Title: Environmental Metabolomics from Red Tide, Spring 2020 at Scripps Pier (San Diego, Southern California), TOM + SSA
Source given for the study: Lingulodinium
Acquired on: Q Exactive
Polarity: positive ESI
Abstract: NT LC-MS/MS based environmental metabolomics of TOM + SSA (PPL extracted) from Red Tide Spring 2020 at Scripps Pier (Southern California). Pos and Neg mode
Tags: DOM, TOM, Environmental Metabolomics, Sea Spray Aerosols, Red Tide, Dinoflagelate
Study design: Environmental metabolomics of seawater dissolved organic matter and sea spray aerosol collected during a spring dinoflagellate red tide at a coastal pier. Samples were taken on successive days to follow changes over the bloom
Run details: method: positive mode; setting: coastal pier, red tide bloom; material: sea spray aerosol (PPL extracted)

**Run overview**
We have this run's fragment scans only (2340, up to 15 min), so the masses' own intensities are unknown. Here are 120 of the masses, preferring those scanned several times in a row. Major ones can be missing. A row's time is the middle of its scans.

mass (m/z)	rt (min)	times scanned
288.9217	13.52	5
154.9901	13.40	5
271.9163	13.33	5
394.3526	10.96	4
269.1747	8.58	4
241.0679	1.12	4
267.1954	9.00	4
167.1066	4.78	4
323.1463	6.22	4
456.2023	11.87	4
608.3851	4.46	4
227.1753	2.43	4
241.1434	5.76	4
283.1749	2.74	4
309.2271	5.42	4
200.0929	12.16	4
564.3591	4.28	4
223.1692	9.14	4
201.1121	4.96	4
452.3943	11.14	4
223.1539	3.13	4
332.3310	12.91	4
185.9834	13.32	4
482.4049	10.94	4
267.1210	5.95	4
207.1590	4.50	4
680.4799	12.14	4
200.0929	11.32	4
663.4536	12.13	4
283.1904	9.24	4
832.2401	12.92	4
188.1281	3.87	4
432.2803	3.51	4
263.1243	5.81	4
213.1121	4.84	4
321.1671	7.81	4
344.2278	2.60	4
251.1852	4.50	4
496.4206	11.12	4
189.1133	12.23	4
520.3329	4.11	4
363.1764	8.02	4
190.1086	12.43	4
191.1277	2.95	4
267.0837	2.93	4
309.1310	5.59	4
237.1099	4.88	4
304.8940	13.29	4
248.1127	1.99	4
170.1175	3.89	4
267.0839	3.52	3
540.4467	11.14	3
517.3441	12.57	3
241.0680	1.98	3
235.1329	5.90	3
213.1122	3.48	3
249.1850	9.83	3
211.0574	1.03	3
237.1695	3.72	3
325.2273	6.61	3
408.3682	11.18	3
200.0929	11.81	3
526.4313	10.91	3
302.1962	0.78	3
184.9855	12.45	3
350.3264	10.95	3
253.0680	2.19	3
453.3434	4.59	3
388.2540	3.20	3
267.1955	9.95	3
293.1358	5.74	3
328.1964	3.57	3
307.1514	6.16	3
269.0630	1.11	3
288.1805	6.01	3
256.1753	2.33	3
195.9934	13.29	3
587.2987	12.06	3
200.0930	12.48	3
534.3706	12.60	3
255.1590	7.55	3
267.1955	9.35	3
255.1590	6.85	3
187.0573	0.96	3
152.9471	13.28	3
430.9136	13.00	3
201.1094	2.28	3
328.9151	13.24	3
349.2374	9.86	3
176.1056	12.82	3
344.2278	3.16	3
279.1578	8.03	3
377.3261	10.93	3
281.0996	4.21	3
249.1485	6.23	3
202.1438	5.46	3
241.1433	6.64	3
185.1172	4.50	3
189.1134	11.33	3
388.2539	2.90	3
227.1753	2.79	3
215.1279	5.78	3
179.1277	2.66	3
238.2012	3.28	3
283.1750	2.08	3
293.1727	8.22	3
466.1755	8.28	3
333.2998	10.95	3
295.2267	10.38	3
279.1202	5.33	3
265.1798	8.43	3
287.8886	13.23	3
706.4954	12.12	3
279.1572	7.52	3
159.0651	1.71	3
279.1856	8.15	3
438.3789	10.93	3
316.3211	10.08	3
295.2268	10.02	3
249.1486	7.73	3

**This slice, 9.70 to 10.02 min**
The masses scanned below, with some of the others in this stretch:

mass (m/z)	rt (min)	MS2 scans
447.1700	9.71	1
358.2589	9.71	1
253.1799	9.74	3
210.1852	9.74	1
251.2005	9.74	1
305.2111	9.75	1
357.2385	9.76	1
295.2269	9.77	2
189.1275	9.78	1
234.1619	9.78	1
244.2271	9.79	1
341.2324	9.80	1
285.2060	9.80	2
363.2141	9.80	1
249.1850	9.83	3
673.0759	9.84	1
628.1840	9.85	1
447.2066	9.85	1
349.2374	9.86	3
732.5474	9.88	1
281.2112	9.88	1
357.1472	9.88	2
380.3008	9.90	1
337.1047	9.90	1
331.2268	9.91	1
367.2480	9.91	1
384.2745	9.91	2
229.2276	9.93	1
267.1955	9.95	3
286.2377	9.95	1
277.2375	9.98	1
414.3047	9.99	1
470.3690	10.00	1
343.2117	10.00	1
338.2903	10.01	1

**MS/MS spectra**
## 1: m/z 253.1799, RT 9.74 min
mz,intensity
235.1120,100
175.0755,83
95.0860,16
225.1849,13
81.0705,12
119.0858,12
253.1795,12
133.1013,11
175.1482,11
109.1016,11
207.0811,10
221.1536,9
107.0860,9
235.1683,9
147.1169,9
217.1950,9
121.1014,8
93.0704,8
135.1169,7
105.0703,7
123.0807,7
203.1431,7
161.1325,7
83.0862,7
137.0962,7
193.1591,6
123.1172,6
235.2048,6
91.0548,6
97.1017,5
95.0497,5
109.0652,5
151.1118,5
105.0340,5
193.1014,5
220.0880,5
Mass differences fit CO to 225.1849. Composition C15H25O3+; not identified further. A better scan would help confirm this. Much of the strong signal is not assigned to this ion.

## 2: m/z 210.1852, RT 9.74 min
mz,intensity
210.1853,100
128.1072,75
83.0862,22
Fragment formulas: 128.1072 C7H14NO+, 83.0862 C6H11+. Ion C13H24NO+, likely [M+H]+ of C13H23NO; structure open. Estimated probability 0.97.
Ranked candidates for C13H23NO [M+H]+: N,N-dicyclohexylformamide, O=CN(C1CCCCC1)C1CCCCC1, p=0.40; N-cyclohexylcyclohexanecarboxamide, O=C(NC1CCCCC1)C1CCCCC1, p=0.07; something else, p=0.53

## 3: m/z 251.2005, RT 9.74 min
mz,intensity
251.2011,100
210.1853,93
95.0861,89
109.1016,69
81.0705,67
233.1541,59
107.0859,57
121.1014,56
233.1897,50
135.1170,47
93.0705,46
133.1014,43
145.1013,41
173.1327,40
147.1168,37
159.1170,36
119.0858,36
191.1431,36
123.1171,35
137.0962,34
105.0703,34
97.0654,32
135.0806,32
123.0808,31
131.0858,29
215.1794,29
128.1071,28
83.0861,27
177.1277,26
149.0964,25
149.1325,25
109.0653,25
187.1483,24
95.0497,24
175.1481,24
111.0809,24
Mass differences fit H2O to 233.1897, 2 H2O to 215.1794. Fragments: 109.1016 C8H13+, 95.0861 C7H11+. Composition C16H27O2+; not identified further. Estimated probability 1.00.

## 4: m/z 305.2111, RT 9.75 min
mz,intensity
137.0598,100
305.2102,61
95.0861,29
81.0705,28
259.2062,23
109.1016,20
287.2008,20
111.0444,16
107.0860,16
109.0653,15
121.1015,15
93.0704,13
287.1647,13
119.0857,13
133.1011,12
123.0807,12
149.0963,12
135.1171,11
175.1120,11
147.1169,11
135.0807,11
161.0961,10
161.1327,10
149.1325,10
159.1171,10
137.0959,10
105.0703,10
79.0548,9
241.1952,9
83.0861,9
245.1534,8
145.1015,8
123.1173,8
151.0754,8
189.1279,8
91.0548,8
Composition C19H29O3+; not identified further. Estimated probability 0.98.

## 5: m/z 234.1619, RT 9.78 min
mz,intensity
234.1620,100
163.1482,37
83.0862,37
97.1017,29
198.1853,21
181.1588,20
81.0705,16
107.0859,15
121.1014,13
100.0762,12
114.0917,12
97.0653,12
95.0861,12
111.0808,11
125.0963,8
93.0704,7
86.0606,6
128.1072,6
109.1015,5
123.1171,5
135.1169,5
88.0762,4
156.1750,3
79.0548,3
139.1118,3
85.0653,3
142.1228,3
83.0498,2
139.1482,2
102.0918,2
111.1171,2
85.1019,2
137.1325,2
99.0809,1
Mass differences fit HCl to 198.1853. Assigned product ions: 97.1017 C7H13+, 83.0862 C6H11+. Tentative composition C12H25ClNO+. Estimated probability 0.79.

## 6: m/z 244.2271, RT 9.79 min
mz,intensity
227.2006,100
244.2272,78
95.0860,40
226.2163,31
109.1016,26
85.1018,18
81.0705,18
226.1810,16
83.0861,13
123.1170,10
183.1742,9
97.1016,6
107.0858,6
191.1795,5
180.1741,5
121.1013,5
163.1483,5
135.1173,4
Mass differences fit NH3 to 227.2006, H2O to 226.2163. Fragment formulas: 227.2006 C14H27O2+, 226.2163 C14H28NO+, 109.1016 C8H13+, 95.0860 C7H11+, 85.1018 C6H13+, 81.0705 C6H9+. Likely N-lauroylethanolamine, CCCCCCCCCCCC(=O)NCCO or a close isomer (C14H29NO2, [M+H]+). Estimated probability 0.71. Class: Organonitrogen compounds.

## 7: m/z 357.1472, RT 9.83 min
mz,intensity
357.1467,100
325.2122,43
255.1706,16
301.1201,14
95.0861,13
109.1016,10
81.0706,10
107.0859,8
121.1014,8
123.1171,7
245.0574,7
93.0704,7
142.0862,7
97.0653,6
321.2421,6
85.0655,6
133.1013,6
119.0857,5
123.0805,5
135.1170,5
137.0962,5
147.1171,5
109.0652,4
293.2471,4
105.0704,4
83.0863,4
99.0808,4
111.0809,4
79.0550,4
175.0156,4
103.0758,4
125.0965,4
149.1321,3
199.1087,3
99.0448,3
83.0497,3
Fragments with one fitting formula: 123.1171 C9H15+, 109.1016 C8H13+, 107.0859 C8H11+, 95.0861 C7H11+, 81.0706 C6H9+. No formula scored well. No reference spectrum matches.

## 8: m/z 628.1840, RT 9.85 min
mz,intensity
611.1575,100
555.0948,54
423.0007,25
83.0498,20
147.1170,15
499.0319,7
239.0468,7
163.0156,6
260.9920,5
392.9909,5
Fragments with one fitting formula: 147.1170 C11H15+, 83.0498 C5H7O+. No formula scored well. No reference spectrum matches.

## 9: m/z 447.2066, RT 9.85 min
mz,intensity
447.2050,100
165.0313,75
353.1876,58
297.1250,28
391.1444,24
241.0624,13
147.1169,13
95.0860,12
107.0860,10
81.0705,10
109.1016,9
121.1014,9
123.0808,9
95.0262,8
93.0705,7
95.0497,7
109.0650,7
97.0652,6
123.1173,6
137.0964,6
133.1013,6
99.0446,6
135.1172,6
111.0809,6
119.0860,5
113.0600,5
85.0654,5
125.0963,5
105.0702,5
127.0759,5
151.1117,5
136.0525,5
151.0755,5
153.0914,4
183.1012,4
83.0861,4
Mass differences fit C4H8 to 391.1444. Fragments with one fitting formula: 147.1169 C11H15+, 109.1016 C8H13+, 107.0860 C8H11+, 95.0860 C7H11+, 81.0705 C6H9+. No formula scored well. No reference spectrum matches.

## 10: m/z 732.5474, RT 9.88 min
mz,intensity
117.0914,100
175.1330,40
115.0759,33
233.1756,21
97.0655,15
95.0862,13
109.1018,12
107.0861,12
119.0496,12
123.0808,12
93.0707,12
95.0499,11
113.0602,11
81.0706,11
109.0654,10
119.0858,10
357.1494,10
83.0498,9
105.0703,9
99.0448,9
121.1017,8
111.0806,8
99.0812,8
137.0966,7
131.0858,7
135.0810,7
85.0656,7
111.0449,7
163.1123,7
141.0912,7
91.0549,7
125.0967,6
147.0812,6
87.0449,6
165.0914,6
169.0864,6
[M+NH4]+ of C36H74O13; best candidate, uncertain: PPG (12), CC(O)COC(C)COC(C)COC(C)COC(C)COC(C)COC(C)COC(C)COC(C)COC(C)COC(C)COC(C)CO. Estimated probability 0.63. Class: Organooxygen compounds. A better scan would help confirm this.
Ranked candidates for C36H74O13 [M+NH4]+: PPG (12), CC(O)COC(C)COC(C)COC(C)COC(C)COC(C)COC(C)COC(C)COC(C)COC(C)COC(C)COC(C)CO, p=0.63; OCCCOCCCOCCCOCCCOCCCOCCCOCCCOCCCOCCCOCCCOCCCOCCCO, p=0.04; something else, p=0.33

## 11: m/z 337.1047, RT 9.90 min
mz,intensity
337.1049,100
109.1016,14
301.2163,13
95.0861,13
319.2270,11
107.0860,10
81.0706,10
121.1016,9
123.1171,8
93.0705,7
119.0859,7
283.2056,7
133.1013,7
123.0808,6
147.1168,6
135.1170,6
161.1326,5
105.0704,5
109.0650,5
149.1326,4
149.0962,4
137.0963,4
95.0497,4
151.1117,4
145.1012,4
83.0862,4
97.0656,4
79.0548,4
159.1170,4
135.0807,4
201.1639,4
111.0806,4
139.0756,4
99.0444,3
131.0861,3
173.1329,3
Peaks explained: 119.0859 C9H11+, 109.1016 C8H13+, 107.0860 C8H11+, 95.0861 C7H11+, 93.0705 C7H9+, 81.0706 C6H9+. Tentative composition C18H18NaO5+. Estimated probability 0.61.

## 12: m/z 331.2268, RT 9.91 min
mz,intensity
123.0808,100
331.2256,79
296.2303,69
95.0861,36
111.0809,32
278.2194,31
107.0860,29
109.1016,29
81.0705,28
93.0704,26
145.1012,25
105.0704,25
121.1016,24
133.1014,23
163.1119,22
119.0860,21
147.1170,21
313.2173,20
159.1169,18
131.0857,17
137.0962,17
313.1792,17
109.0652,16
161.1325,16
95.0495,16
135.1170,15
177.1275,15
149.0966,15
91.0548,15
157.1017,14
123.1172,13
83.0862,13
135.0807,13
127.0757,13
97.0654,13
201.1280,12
Mass differences fit H2O to 313.2173. Fragments with one fitting formula: 111.0809 C7H11O+, 109.1016 C8H13+, 107.0860 C8H11+, 95.0861 C7H11+, 81.0705 C6H9+. No formula scored well. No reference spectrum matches.

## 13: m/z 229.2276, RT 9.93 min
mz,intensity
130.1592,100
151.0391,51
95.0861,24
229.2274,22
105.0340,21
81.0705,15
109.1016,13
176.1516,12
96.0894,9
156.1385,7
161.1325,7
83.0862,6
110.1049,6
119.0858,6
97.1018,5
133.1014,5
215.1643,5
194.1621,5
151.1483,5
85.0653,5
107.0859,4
Tentative composition C13H29N2O+. This spectrum alone may not be enough to confirm it. Estimated probability 0.83.
Ranked candidates for C13H28N2O [M+H]+: 1,1,3-tributylurea, CCCCNC(=O)N(CCCC)CCCC, p=0.16; something else, p=0.84

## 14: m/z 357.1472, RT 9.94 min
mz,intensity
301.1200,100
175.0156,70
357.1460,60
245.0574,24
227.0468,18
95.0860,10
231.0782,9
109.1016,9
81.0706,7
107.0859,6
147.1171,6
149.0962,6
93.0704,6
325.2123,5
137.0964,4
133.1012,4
Fragments with one fitting formula: 147.1171 C11H15+, 109.1016 C8H13+, 107.0859 C8H11+, 95.0860 C7H11+, 81.0706 C6H9+. No formula scored well. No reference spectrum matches.

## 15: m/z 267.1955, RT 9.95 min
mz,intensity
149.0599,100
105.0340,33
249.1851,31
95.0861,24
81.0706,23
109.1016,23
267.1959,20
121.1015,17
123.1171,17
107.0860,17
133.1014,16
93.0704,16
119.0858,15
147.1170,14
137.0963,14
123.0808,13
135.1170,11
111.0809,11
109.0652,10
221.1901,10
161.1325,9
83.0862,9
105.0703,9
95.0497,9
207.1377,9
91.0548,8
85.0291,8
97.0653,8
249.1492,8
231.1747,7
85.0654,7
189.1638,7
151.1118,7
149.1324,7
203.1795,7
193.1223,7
Mass differences fit H2O to 249.1851. Fragment formulas: 249.1851 C16H25O2+, 105.0340 C7H5O+, 95.0861 C7H11+. Composition C16H27O3+; not identified further. Estimated probability 1.00.

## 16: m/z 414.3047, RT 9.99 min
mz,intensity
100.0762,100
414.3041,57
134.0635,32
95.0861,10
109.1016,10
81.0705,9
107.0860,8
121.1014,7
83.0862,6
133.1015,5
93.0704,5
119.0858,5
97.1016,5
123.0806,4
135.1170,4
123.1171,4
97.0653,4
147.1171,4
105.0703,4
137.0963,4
Ranked ion formulas (unconfirmed): C23H44NO3S+, score 0.62. If right, neutral C23H43NO3S, [M+H]+. Under C23H44NO3S+: assigned product ions: 134.0635 C5H12NOS+, 109.1016 C8H13+, 100.0762 C5H10NO+, 95.0861 C7H11+. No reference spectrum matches.

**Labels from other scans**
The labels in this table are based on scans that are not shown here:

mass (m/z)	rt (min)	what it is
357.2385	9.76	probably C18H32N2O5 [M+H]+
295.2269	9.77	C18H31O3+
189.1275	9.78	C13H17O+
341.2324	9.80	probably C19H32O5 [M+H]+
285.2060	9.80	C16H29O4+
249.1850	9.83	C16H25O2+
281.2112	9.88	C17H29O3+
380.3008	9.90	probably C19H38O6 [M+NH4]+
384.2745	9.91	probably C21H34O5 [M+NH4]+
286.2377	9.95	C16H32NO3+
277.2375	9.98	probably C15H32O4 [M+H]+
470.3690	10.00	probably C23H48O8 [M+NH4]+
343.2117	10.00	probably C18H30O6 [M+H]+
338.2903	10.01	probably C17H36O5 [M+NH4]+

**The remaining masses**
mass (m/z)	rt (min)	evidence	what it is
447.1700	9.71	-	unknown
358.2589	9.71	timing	probably [M+NH4]+ of the molecule that gives 341.2324 (C19H32O5)
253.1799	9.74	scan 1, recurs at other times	probably C15H25O3+ (the spectrum may be mixed) (perhaps background, or a peak's tail)
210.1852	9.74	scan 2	probably C13H23NO [M+H]+
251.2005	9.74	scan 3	C16H27O2+
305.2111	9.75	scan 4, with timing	probably [M+H-2H2O]+ of the molecule that gives 341.2324 (C19H32O5)
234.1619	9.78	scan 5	tentatively C12H25ClNO+
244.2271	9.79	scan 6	likely N-lauroylethanolamine or an isomer, C14H29NO2 [M+H]+
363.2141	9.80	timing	probably [M+Na]+ of the molecule that gives 341.2324 (C19H32O5)
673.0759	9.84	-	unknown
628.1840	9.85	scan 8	unknown
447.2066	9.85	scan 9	unknown
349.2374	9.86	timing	probably [M+H-H2O]+ of the molecule that gives 384.2745 (C21H34O5)
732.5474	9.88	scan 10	tentatively PPG (12), C36H74O13 [M+NH4]+, usually a lab contaminant
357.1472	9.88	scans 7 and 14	unknown
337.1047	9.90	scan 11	tentatively C18H18NaO5+
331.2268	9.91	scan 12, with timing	probably [M+H-2H2O]+ of the molecule that gives 384.2745 (C21H34O5)
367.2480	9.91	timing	probably [M+H]+ of the molecule that gives 384.2745 (C21H34O5)
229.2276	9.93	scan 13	tentatively C13H29N2O+
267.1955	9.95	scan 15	C16H27O3+
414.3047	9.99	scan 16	unknown

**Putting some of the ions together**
- At 9.80 min, 4 masses probably come from one molecule, C19H32O5: 341.2324 [M+H]+, 363.2141 [M+Na]+, 358.2589 [M+NH4]+ and 305.2111 [M+H-2H2O]+.
- At 9.91 min, 4 masses probably come from one molecule, C21H34O5: 384.2745 [M+NH4]+, 367.2480 [M+H]+, 349.2374 [M+H-H2O]+ and 331.2268 [M+H-2H2O]+.